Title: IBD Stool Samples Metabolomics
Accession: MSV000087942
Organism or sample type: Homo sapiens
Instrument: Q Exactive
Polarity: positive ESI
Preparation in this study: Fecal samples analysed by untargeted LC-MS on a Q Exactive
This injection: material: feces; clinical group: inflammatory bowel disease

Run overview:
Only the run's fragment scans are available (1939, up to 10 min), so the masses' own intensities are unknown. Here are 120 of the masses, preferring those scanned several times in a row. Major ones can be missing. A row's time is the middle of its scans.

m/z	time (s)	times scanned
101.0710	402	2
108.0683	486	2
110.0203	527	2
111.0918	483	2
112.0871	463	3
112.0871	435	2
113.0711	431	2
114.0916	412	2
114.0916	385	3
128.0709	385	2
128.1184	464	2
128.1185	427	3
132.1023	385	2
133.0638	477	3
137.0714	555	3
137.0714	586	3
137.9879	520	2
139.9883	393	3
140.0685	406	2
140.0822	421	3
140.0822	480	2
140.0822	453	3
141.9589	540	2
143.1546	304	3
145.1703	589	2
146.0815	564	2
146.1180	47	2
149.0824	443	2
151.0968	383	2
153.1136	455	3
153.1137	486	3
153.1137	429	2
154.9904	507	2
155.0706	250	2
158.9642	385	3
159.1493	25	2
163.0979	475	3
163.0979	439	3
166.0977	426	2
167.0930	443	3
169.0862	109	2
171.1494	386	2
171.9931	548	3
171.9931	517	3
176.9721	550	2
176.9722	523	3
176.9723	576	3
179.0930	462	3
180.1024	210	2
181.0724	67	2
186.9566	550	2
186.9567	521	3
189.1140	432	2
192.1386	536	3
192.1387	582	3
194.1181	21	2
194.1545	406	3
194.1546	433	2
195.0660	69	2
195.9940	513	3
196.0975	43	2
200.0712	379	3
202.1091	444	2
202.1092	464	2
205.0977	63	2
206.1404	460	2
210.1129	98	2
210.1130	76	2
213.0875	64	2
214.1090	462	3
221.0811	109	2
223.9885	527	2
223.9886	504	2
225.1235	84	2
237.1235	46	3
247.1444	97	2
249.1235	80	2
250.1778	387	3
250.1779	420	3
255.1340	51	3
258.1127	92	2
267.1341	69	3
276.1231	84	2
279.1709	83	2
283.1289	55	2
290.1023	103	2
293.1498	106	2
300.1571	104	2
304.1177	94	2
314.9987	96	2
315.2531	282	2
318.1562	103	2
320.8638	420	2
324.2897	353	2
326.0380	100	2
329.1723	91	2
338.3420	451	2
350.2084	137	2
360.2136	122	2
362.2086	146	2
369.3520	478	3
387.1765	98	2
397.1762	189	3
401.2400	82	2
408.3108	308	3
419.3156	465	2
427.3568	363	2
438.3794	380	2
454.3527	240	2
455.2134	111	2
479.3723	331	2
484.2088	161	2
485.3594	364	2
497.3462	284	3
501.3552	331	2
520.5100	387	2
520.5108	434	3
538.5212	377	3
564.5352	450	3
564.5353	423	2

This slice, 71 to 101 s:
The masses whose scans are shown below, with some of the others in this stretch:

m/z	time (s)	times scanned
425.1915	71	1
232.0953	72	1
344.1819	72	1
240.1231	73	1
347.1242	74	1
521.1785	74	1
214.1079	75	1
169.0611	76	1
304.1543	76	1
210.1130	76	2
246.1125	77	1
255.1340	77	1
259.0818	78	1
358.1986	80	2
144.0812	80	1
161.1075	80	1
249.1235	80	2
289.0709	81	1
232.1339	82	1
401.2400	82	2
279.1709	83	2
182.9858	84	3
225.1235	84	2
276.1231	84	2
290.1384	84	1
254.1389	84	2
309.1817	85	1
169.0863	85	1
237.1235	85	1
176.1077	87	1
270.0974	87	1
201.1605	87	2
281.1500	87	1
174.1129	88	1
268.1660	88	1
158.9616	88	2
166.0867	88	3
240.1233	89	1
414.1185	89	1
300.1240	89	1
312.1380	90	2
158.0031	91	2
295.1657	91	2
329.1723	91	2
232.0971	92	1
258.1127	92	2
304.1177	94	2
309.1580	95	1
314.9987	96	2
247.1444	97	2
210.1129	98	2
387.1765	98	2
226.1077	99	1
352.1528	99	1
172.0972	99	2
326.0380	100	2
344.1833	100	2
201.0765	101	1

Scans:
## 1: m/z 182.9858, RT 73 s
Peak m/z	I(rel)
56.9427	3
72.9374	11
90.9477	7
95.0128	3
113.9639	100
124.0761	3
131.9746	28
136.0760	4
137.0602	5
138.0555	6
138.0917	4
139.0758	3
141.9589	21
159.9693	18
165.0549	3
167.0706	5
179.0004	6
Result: Reads as inorganic or metal-containing ion.

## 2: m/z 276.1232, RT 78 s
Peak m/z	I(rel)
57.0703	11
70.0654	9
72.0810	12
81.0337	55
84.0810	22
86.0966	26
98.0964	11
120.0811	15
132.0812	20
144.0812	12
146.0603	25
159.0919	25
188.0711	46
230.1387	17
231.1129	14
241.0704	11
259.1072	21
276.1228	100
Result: The ion is C15H18NO4+.
Peak assignments:
- 276.1228: precursor
- 188.0711: C11H10NO2+ (loss of C4H8O2)
- 146.0603: C9H8NO+ (loss of C6H10O3)
- 144.0812: C10H10N+ (loss of C5H8O4)
- 132.0812: C9H10N+ (loss of C6H8O4)
- 120.0811: C8H10N+ (loss of C7H8O4)
- 98.0964: C6H12N+ (loss of C9H6O4)
- 86.0966: C5H12N+ (loss of C10H6O4)
- 84.0810: C5H10N+ (loss of C10H8O4)
- 81.0337: C5H5O+ (loss of C10H13NO3)
- 72.0810: C4H10N+
- 70.0654: C4H8N+
- 57.0703: C4H9+

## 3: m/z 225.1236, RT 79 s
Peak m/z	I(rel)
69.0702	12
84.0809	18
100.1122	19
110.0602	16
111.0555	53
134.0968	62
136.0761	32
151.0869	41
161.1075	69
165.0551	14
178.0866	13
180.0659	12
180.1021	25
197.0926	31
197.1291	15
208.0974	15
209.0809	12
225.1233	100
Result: C11H17N2O3+; most likely C11H16N2O3 as [M+H]+. No structure assigned.
Peak assignments:
- 225.1233: precursor
- 208.0974: C11H14NO3+ (loss of NH3)
- 197.1291: C10H17N2O2+ (loss of CO)
- 197.0926: C9H13N2O3+ (loss of C2H4)
- 180.1021: C10H14NO2+ (loss of CH3NO)
- 180.0659: C9H10NO3+ (loss of C2H7N)
- 178.0866: C10H12NO2+ (loss of CH5NO)
- 165.0551: C9H9O3+ (loss of C2H8N2)
- 161.1075: C10H13N2+ (loss of CH2O2 + H2O)
- 151.0869: C8H11N2O+ (loss of C3H6O2)
- 136.0761: C8H10NO+ (loss of C3H7NO2)
- 134.0968: C9H12N+ (loss of C2H5NO3)
- 111.0555: C5H7N2O+ (loss of C6H10O2)
- 110.0602: C6H8NO+ (loss of C5H9NO2)
- 100.1122: C6H14N+ (loss of C5H3NO3)
- 84.0809: C5H10N+ (loss of C6H7NO3)
- 69.0702: C5H9+ (loss of C6H8N2O3)

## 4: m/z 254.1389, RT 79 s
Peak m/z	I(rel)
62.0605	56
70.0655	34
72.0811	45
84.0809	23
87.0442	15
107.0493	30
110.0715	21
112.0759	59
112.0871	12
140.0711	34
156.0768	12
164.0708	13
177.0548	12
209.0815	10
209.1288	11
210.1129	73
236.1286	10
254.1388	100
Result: Best ion formula, uncertain: C13H20NO4+.
Peak assignments:
- 254.1388: precursor
- 236.1286: C13H18NO3+ (loss of H2O)
- 210.1129: C11H16NO3+ (loss of C2H4O)
- 209.0815: C11H13O4+ (loss of C2H7N)
- 177.0548: C10H9O3+
- 164.0708: C9H10NO2+ (loss of C4H10O2)
- 140.0711: C7H10NO2+ (loss of C6H10O2)
- 112.0759: C6H10NO+ (loss of C7H10O3)
- 107.0493: C7H7O+ (loss of C6H13NO3)
- 87.0442: C4H7O2+ (loss of C9H13NO2)
- 84.0809: C5H10N+ (loss of C8H10O4)
- 72.0811: C4H10N+ (loss of C9H10O4)
- 70.0655: C4H8N+ (loss of C9H12O4)
- 62.0605: C2H8NO+ (loss of C11H12O3)

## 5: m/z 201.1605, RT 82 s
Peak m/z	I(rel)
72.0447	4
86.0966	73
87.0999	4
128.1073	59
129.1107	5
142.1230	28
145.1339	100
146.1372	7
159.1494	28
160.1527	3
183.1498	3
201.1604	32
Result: C10H20N2O2, [M+H]+, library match (level 2). SMILES CCC(=O)NCCCCCNC(C)=O.
Peak assignments:
- 201.1604: precursor
- 183.1498: C10H19N2O+ (loss of H2O)
- 159.1494: C8H19N2O+ (loss of C2H2O)
- 145.1339: C7H17N2O+ (loss of C3H4O)
- 142.1230: C8H16NO+ (loss of C2H5NO)
- 128.1073: C7H14NO+ (loss of C3H7NO)
- 86.0966: C5H12N+ (loss of C5H9NO2)
- 72.0447: C3H6NO+ (loss of C7H15NO)

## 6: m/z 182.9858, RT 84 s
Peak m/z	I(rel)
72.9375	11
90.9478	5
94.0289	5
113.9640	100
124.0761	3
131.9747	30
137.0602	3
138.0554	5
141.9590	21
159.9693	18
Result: Reads as inorganic or metal-containing ion.

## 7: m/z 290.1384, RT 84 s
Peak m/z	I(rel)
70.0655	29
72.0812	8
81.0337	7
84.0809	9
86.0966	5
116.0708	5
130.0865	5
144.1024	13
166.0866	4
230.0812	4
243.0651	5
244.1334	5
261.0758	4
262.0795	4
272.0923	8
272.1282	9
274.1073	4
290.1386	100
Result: Best ion formula, uncertain: C16H20NO4+. A better scan would help confirm this.
Peak assignments:
- 290.1386: precursor
- 274.1073: C15H16NO4+ (loss of CH4)
- 272.1282: C16H18NO3+ (loss of H2O)
- 244.1334: C15H18NO2+ (loss of CH2O2)
- 230.0812: C13H12NO3+ (loss of C3H8O)
- 166.0866: C9H12NO2+ (loss of C7H8O2)
- 144.1024: C7H14NO2+ (loss of C9H6O2)
- 130.0865: C6H12NO2+ (loss of C10H8O2)
- 116.0708: C5H10NO2+ (loss of C11H10O2)
- 86.0966: C5H12N+
- 84.0809: C5H10N+
- 81.0337: C5H5O+
- 72.0812: C4H10N+
- 70.0655: C4H8N+

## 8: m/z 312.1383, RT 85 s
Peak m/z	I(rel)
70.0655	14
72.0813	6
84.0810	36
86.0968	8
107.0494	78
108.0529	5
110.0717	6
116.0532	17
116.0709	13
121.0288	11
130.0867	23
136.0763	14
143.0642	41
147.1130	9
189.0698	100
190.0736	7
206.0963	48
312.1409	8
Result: C14H22N3O3S+; most likely C14H21N3O3S as [M+H]+. No structure assigned. Likely class: Carboxylic acids and derivatives.
Peak assignments:
- 312.1409: precursor
- 206.0963: C7H16N3O2S+ (loss of C7H6O)
- 189.0698: C7H13N2O2S+ (loss of C7H9NO)
- 147.1130: C6H15N2O2+ (loss of C8H7NOS)
- 143.0642: C6H11N2S+ (loss of C8H11NO3)
- 136.0763: C8H10NO+ (loss of C6H12N2O2S)
- 130.0867: C6H12NO2+ (loss of C8H10N2OS)
- 121.0288: C7H5O2+ (loss of C7H17N3OS)
- 116.0709: C5H10NO2+ (loss of C9H12N2OS)
- 116.0532: C5H10NS+ (loss of C9H12N2O3)
- 110.0717: C5H8N3+
- 107.0494: C7H7O+
- 86.0968: C5H12N+
- 84.0810: C5H10N+
- 72.0813: C4H10N+
- 70.0655: C4H8N+

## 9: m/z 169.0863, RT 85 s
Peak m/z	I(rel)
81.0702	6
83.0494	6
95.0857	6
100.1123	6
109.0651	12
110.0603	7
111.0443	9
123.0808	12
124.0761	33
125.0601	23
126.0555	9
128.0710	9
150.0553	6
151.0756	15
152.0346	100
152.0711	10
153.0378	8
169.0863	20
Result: The ion is C9H13O3+. A better scan would help confirm this. Some main peaks are unassigned, so the spectrum may be mixed.

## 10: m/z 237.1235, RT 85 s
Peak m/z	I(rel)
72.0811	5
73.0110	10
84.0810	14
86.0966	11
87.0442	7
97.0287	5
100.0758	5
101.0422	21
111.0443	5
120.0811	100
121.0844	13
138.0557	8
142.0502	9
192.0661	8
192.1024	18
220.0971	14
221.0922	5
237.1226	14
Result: C12H17N2O3+; most likely C12H16N2O3 as [M+H]+. No structure assigned.
Peak assignments:
- 237.1226: precursor
- 221.0922: C11H13N2O3+ (loss of CH4)
- 220.0971: C12H14NO3+ (loss of NH3)
- 192.1024: C11H14NO2+ (loss of CH3NO)
- 192.0661: C10H10NO3+ (loss of C2H7N)
- 142.0502: C6H8NO3+ (loss of C6H9N)
- 138.0557: C7H8NO2+ (loss of C5H9NO)
- 120.0811: C8H10N+ (loss of C4H7NO3)
- 111.0443: C6H7O2+ (loss of C6H10N2O)
- 100.0758: C5H10NO+ (loss of C7H7NO2)
- 97.0287: C5H5O2+ (loss of C7H12N2O)
- 87.0442: C4H7O2+ (loss of C8H10N2O)
- 86.0966: C5H12N+ (loss of C7H5NO3)
- 84.0810: C5H10N+ (loss of C7H7NO3)
- 72.0811: C4H10N+ (loss of C8H7NO3)

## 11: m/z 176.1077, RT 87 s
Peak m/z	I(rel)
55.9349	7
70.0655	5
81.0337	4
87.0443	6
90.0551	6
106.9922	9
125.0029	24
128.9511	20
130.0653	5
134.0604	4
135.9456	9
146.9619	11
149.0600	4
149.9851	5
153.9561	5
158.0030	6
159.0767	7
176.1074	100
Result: Best ion formula, uncertain: C11H14NO+. May be an in-source fragment.

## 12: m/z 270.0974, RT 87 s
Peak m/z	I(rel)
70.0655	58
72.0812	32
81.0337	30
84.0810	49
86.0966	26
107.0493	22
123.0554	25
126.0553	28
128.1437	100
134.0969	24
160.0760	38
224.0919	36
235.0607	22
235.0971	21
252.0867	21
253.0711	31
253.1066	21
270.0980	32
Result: Best ion formula, uncertain: C12H16NO6+.
Peak assignments:
- 270.0980: precursor
- 253.0711: C12H13O6+ (loss of NH3)
- 252.0867: C12H14NO5+ (loss of H2O)
- 235.0607: C12H11O5+ (loss of H2O + NH3)
- 224.0919: C11H14NO4+ (loss of CH2O2)
- 160.0760: C10H10NO+ (loss of C2H6O5)
- 134.0969: C9H12N+ (loss of C3H4O6)
- 126.0553: C6H8NO2+ (loss of C6H8O4)
- 107.0493: C7H7O+ (loss of C5H9NO5)
- 86.0966: C5H12N+ (loss of C7H4O6)
- 84.0810: C5H10N+ (loss of C7H6O6)
- 81.0337: C5H5O+ (loss of C7H11NO5)
- 72.0812: C4H10N+ (loss of C8H6O6)
- 70.0655: C4H8N+

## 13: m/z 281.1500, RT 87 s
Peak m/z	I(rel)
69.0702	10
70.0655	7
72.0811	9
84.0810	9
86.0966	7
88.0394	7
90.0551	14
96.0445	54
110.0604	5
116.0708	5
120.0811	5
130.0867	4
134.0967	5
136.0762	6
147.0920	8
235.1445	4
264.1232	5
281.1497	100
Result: C14H21N2O4+; most likely C14H20N2O4 as [M+H]+. No structure assigned. Likely class: Carboxylic acids and derivatives.
Peak assignments:
- 281.1497: precursor
- 264.1232: C14H18NO4+ (loss of NH3)
- 235.1445: C13H19N2O2+ (loss of CH2O2)
- 147.0920: C9H11N2+ (loss of C5H10O4)
- 136.0762: C8H10NO+ (loss of C6H11NO3)
- 134.0967: C9H12N+ (loss of C5H9NO4)
- 130.0867: C6H12NO2+ (loss of C8H9NO2)
- 120.0811: C8H10N+ (loss of C6H11NO4)
- 116.0708: C5H10NO2+ (loss of C9H11NO2)
- 110.0604: C6H8NO+ (loss of C8H13NO3)
- 96.0445: C5H6NO+ (loss of C9H15NO3)
- 90.0551: C3H8NO2+ (loss of C11H13NO2)
- 88.0394: C3H6NO2+ (loss of C11H15NO2)
- 86.0966: C5H12N+ (loss of C9H9NO4)
- 84.0810: C5H10N+ (loss of C9H11NO4)
- 72.0811: C4H10N+
- 70.0655: C4H8N+
- 69.0702: C5H9+

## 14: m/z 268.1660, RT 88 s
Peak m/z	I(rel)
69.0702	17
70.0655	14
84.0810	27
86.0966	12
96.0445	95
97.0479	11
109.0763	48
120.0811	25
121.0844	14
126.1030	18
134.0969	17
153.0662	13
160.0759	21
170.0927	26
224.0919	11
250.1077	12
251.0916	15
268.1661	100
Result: The ion is C13H22N3O3+.
Peak assignments:
- 268.1661: precursor
- 170.0927: C7H12N3O2+ (loss of C6H10O)
- 160.0759: C10H10NO+
- 153.0662: C7H9N2O2+ (loss of C6H13NO)
- 134.0969: C9H12N+ (loss of C4H10N2O3)
- 126.1030: C6H12N3+ (loss of C7H10O3)
- 120.0811: C8H10N+ (loss of C5H12N2O3)
- 109.0763: C6H9N2+ (loss of C7H13NO3)
- 96.0445: C5H6NO+ (loss of C8H16N2O2)
- 86.0966: C5H12N+ (loss of C8H10N2O3)
- 84.0810: C5H10N+ (loss of C8H12N2O3)
- 70.0655: C4H8N+ (loss of C9H14N2O3)
- 69.0702: C5H9+ (loss of C8H13N3O3)

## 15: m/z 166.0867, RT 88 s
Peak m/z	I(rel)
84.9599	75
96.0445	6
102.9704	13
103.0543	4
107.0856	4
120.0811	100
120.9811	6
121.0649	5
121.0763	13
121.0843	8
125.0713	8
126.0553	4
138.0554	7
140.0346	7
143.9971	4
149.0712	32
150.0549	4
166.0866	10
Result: C9H12NO2+; most likely C9H11NO2 as [M+H]+. No structure assigned. Some main peaks are unassigned, so the spectrum may be mixed.

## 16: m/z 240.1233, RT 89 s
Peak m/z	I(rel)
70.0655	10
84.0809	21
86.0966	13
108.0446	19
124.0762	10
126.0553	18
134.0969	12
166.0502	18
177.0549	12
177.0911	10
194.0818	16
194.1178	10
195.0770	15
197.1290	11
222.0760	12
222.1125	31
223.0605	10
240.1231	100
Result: The ion is C12H18NO4+.
Peak assignments:
- 240.1231: precursor
- 222.1125: C12H16NO3+ (loss of H2O)
- 194.1178: C11H16NO2+ (loss of CH2O2)
- 194.0818: C10H12NO3+ (loss of C2H6O)
- 177.0911: C11H13O2+ (loss of CH5NO2)
- 177.0549: C10H9O3+
- 166.0502: C8H8NO3+ (loss of C4H10O)
- 134.0969: C9H12N+ (loss of C3H6O4)
- 126.0553: C6H8NO2+ (loss of C6H10O2)
- 124.0762: C7H10NO+ (loss of C5H8O3)
- 108.0446: C6H6NO+ (loss of C6H12O3)
- 86.0966: C5H12N+ (loss of C7H6O4)
- 84.0809: C5H10N+ (loss of C7H8O4)
- 70.0655: C4H8N+ (loss of C8H10O4)

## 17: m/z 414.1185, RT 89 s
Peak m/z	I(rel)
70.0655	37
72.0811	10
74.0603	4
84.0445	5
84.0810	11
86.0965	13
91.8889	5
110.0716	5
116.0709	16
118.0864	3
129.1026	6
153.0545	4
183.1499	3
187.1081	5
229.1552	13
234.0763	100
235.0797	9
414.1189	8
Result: Low-mass fragments fit 129.1026 C6H13N2O+, 116.0709 C5H10NO2+, 86.0965 C5H12N+, 84.0810 C5H10N+, 84.0445 C4H6NO+, 72.0811 C4H10N+, 70.0655 C4H8N+. Commonly read as 70.0655 (proline immonium), though other structures fit. No confident formula. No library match.

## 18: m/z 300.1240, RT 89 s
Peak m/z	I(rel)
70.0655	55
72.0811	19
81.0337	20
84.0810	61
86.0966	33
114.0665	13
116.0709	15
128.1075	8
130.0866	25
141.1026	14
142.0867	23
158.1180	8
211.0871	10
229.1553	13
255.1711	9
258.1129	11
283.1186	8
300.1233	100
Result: Precursor loses C2H2O to 258.1129. Low-mass fragments fit 158.1180 C8H16NO2+, 142.0867 C7H12NO2+, 141.1026 C7H13N2O+, 130.0866 C6H12NO2+, 128.1075 C7H14NO+, 116.0709 C5H10NO2+, 114.0665 C4H8N3O+, 86.0966 C5H12N+, 84.0810 C5H10N+, 81.0337 C5H5O+, 72.0811 C4H10N+, 70.0655 C4H8N+. Commonly read as 86.0966 (leucine or isoleucine immonium), 84.0810 (lysine or pipecolate immonium), 70.0655 (proline immonium), though other structures fit. Candidate ion formulas, none certain: C17H18NO4+, score 0.31. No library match.

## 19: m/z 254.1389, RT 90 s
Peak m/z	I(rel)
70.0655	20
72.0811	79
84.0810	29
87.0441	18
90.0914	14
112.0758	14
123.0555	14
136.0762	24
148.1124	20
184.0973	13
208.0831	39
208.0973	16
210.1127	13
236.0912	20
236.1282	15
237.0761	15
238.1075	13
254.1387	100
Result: The ion is C13H20NO4+.
Peak assignments:
- 254.1387: precursor
- 238.1075: C12H16NO4+ (loss of CH4)
- 236.1282: C13H18NO3+ (loss of H2O)
- 210.1127: C11H16NO3+ (loss of C2H4O)
- 208.0973: C11H14NO3+ (loss of C2H6O)
- 184.0973: C9H14NO3+ (loss of C4H6O)
- 148.1124: C10H14N+ (loss of C3H6O4)
- 136.0762: C8H10NO+ (loss of C5H10O3)
- 112.0758: C6H10NO+ (loss of C7H10O3)
- 90.0914: C4H12NO+ (loss of C9H8O3)
- 87.0441: C4H7O2+ (loss of C9H13NO2)
- 84.0810: C5H10N+ (loss of C8H10O4)
- 72.0811: C4H10N+ (loss of C9H10O4)
- 70.0655: C4H8N+ (loss of C9H12O4)

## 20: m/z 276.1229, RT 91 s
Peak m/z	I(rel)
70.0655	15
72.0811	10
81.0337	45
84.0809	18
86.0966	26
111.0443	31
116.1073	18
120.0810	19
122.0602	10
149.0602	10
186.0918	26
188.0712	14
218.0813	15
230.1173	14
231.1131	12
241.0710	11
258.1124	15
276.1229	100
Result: Tentatively O=C(O)C(Cc1ccccc1)NCc1ccc(CO)o1 (C15H17NO4, [M+H]+).
Candidates for C15H17NO4 [M+H]+, with the chance of each:
- 55% O=C(O)C(Cc1ccccc1)NCc1ccc(CO)o1
- 3% CC=CC=CC(=O)NC(Cc1ccc(O)cc1)C(=O)O
- 3% O=C(C=CC=CCO)NC(Cc1ccccc1)C(=O)O (in silico)
- 39% not listed
Peak assignments:
- 276.1229: precursor
- 258.1124: C15H16NO3+ (loss of H2O)
- 230.1173: C14H16NO2+ (loss of CH2O2)
- 218.0813: C12H12NO3+ (loss of C3H6O)
- 188.0712: C11H10NO2+ (loss of C4H8O2)
- 186.0918: C12H12NO+ (loss of C3H6O3)
- 149.0602: C9H9O2+ (loss of C6H9NO2)
- 122.0602: C7H8NO+ (loss of C8H10O3)
- 120.0810: C8H10N+ (loss of C7H8O4)
- 111.0443: C6H7O2+ (loss of C9H11NO2)
- 86.0966: C5H12N+ (loss of C10H6O4)
- 84.0809: C5H10N+ (loss of C10H8O4)
- 81.0337: C5H5O+ (loss of C10H13NO3)
- 72.0811: C4H10N+
- 70.0655: C4H8N+

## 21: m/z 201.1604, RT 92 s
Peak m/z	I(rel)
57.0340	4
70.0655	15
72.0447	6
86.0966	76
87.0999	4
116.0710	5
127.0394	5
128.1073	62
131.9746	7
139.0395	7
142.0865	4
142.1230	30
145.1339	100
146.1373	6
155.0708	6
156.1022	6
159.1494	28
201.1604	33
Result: [M+H]+ of C10H20N2O2; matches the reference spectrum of CCC(=O)NCCCCCNC(C)=O.
Peak assignments:
- 201.1604: precursor
- 159.1494: C8H19N2O+ (loss of C2H2O)
- 145.1339: C7H17N2O+ (loss of C3H4O)
- 142.1230: C8H16NO+ (loss of C2H5NO)
- 128.1073: C7H14NO+ (loss of C3H7NO)
- 116.0710: C5H10NO2+ (loss of C5H11N)
- 86.0966: C5H12N+ (loss of C5H9NO2)
- 72.0447: C3H6NO+ (loss of C7H15NO)
- 70.0655: C4H8N+ (loss of C6H13NO2)
- 57.0340: C3H5O+ (loss of C7H16N2O)

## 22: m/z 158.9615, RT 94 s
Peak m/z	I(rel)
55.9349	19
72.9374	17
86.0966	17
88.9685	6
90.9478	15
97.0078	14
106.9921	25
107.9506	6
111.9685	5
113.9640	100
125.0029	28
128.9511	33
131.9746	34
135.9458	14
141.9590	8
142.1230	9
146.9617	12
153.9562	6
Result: Reads as salt cluster ion.

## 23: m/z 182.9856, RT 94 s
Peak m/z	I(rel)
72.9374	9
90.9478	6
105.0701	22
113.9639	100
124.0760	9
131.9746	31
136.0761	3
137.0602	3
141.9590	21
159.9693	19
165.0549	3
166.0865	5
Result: Reads as inorganic or metal-containing ion.

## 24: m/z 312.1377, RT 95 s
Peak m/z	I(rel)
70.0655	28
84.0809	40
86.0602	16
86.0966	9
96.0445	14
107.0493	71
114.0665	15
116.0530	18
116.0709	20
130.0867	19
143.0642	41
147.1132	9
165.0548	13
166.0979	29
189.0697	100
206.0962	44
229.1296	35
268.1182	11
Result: C14H22N3O3S+; most likely C14H21N3O3S as [M+H]+. No structure assigned. Likely class: Carboxylic acids and derivatives.
Peak assignments:
- 206.0962: C7H16N3O2S+ (loss of C7H6O)
- 189.0697: C7H13N2O2S+ (loss of C7H9NO)
- 166.0979: C8H12N3O+ (loss of C6H10O2S)
- 165.0548: C9H9O3+ (loss of C5H13N3S)
- 147.1132: C6H15N2O2+ (loss of C8H7NOS)
- 143.0642: C6H11N2S+ (loss of C8H11NO3)
- 130.0867: C6H12NO2+ (loss of C8H10N2OS)
- 116.0709: C5H10NO2+ (loss of C9H12N2OS)
- 116.0530: C5H10NS+ (loss of C9H12N2O3)
- 114.0665: C4H8N3O+ (loss of C10H14O2S)
- 107.0493: C7H7O+
- 96.0445: C5H6NO+
- 86.0966: C5H12N+
- 86.0602: C4H8NO+
- 84.0809: C5H10N+
- 70.0655: C4H8N+

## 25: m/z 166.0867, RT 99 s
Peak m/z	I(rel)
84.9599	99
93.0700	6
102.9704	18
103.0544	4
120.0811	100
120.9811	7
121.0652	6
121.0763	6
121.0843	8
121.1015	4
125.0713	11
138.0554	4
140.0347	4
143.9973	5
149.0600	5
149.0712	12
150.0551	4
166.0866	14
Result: C9H12NO2+; most likely C9H11NO2 as [M+H]+. No structure assigned. Some main peaks are unassigned, so the spectrum may be mixed.

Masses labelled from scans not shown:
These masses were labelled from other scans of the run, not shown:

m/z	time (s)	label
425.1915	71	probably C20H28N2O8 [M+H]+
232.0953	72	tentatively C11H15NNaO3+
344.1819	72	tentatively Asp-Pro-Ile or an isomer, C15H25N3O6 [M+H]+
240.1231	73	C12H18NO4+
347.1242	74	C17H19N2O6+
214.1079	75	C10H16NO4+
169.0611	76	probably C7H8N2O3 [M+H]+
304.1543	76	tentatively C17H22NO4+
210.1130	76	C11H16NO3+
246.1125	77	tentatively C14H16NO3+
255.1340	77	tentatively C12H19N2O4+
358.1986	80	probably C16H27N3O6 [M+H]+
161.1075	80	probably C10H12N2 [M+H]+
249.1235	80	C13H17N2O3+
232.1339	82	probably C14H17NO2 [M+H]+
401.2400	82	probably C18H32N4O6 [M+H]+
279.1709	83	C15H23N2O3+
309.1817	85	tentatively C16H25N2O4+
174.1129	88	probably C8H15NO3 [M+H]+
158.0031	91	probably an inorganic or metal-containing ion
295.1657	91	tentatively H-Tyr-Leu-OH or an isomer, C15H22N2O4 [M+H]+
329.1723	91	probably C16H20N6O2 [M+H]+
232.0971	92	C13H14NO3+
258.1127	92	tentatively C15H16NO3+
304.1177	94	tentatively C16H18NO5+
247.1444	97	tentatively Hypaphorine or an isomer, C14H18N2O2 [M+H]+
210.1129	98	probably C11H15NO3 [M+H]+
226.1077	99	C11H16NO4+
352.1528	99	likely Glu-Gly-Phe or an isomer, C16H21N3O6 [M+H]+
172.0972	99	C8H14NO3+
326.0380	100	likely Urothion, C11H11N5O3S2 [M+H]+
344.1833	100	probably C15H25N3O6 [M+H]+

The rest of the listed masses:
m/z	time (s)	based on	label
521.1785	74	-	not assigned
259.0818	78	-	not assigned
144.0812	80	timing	probably [M+H-NH3]+ of the molecule that gives 161.1075 (C10H12N2)
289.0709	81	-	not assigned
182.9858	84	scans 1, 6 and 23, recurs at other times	probably an inorganic or metal-containing ion (perhaps background, or a peak's tail)
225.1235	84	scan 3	probably C11H16N2O3 [M+H]+
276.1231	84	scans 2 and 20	tentatively O=C(O)C(Cc1ccccc1)NCc1ccc(CO)o1, C15H17NO4 [M+H]+
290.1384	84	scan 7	tentatively C16H20NO4+
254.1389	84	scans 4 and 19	tentatively C13H20NO4+
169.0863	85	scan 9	probably C9H13O3+ (the spectrum may be mixed)
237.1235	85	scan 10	probably C12H16N2O3 [M+H]+
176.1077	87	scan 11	tentatively C11H14NO+
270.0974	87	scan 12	tentatively C12H16NO6+
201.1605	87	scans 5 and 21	putatively CCC(=O)NCCCCCNC(C)=O, C10H20N2O2 [M+H]+
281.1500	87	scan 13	probably C14H20N2O4 [M+H]+
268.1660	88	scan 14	C13H22N3O3+
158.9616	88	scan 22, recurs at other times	probably a salt cluster ion (perhaps background, or a peak's tail)
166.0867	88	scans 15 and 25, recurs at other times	probably C9H11NO2 [M+H]+ (the spectrum may be mixed) (perhaps background, or a peak's tail)
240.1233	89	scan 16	C12H18NO4+
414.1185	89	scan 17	not assigned
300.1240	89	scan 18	not assigned
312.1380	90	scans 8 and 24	probably C14H21N3O3S [M+H]+
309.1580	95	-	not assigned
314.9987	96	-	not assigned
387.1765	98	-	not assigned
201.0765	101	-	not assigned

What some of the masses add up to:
- At 80 s, 2 masses probably come from one molecule, C10H12N2: 161.1075 [M+H]+ and 144.0812 [M+H-NH3]+.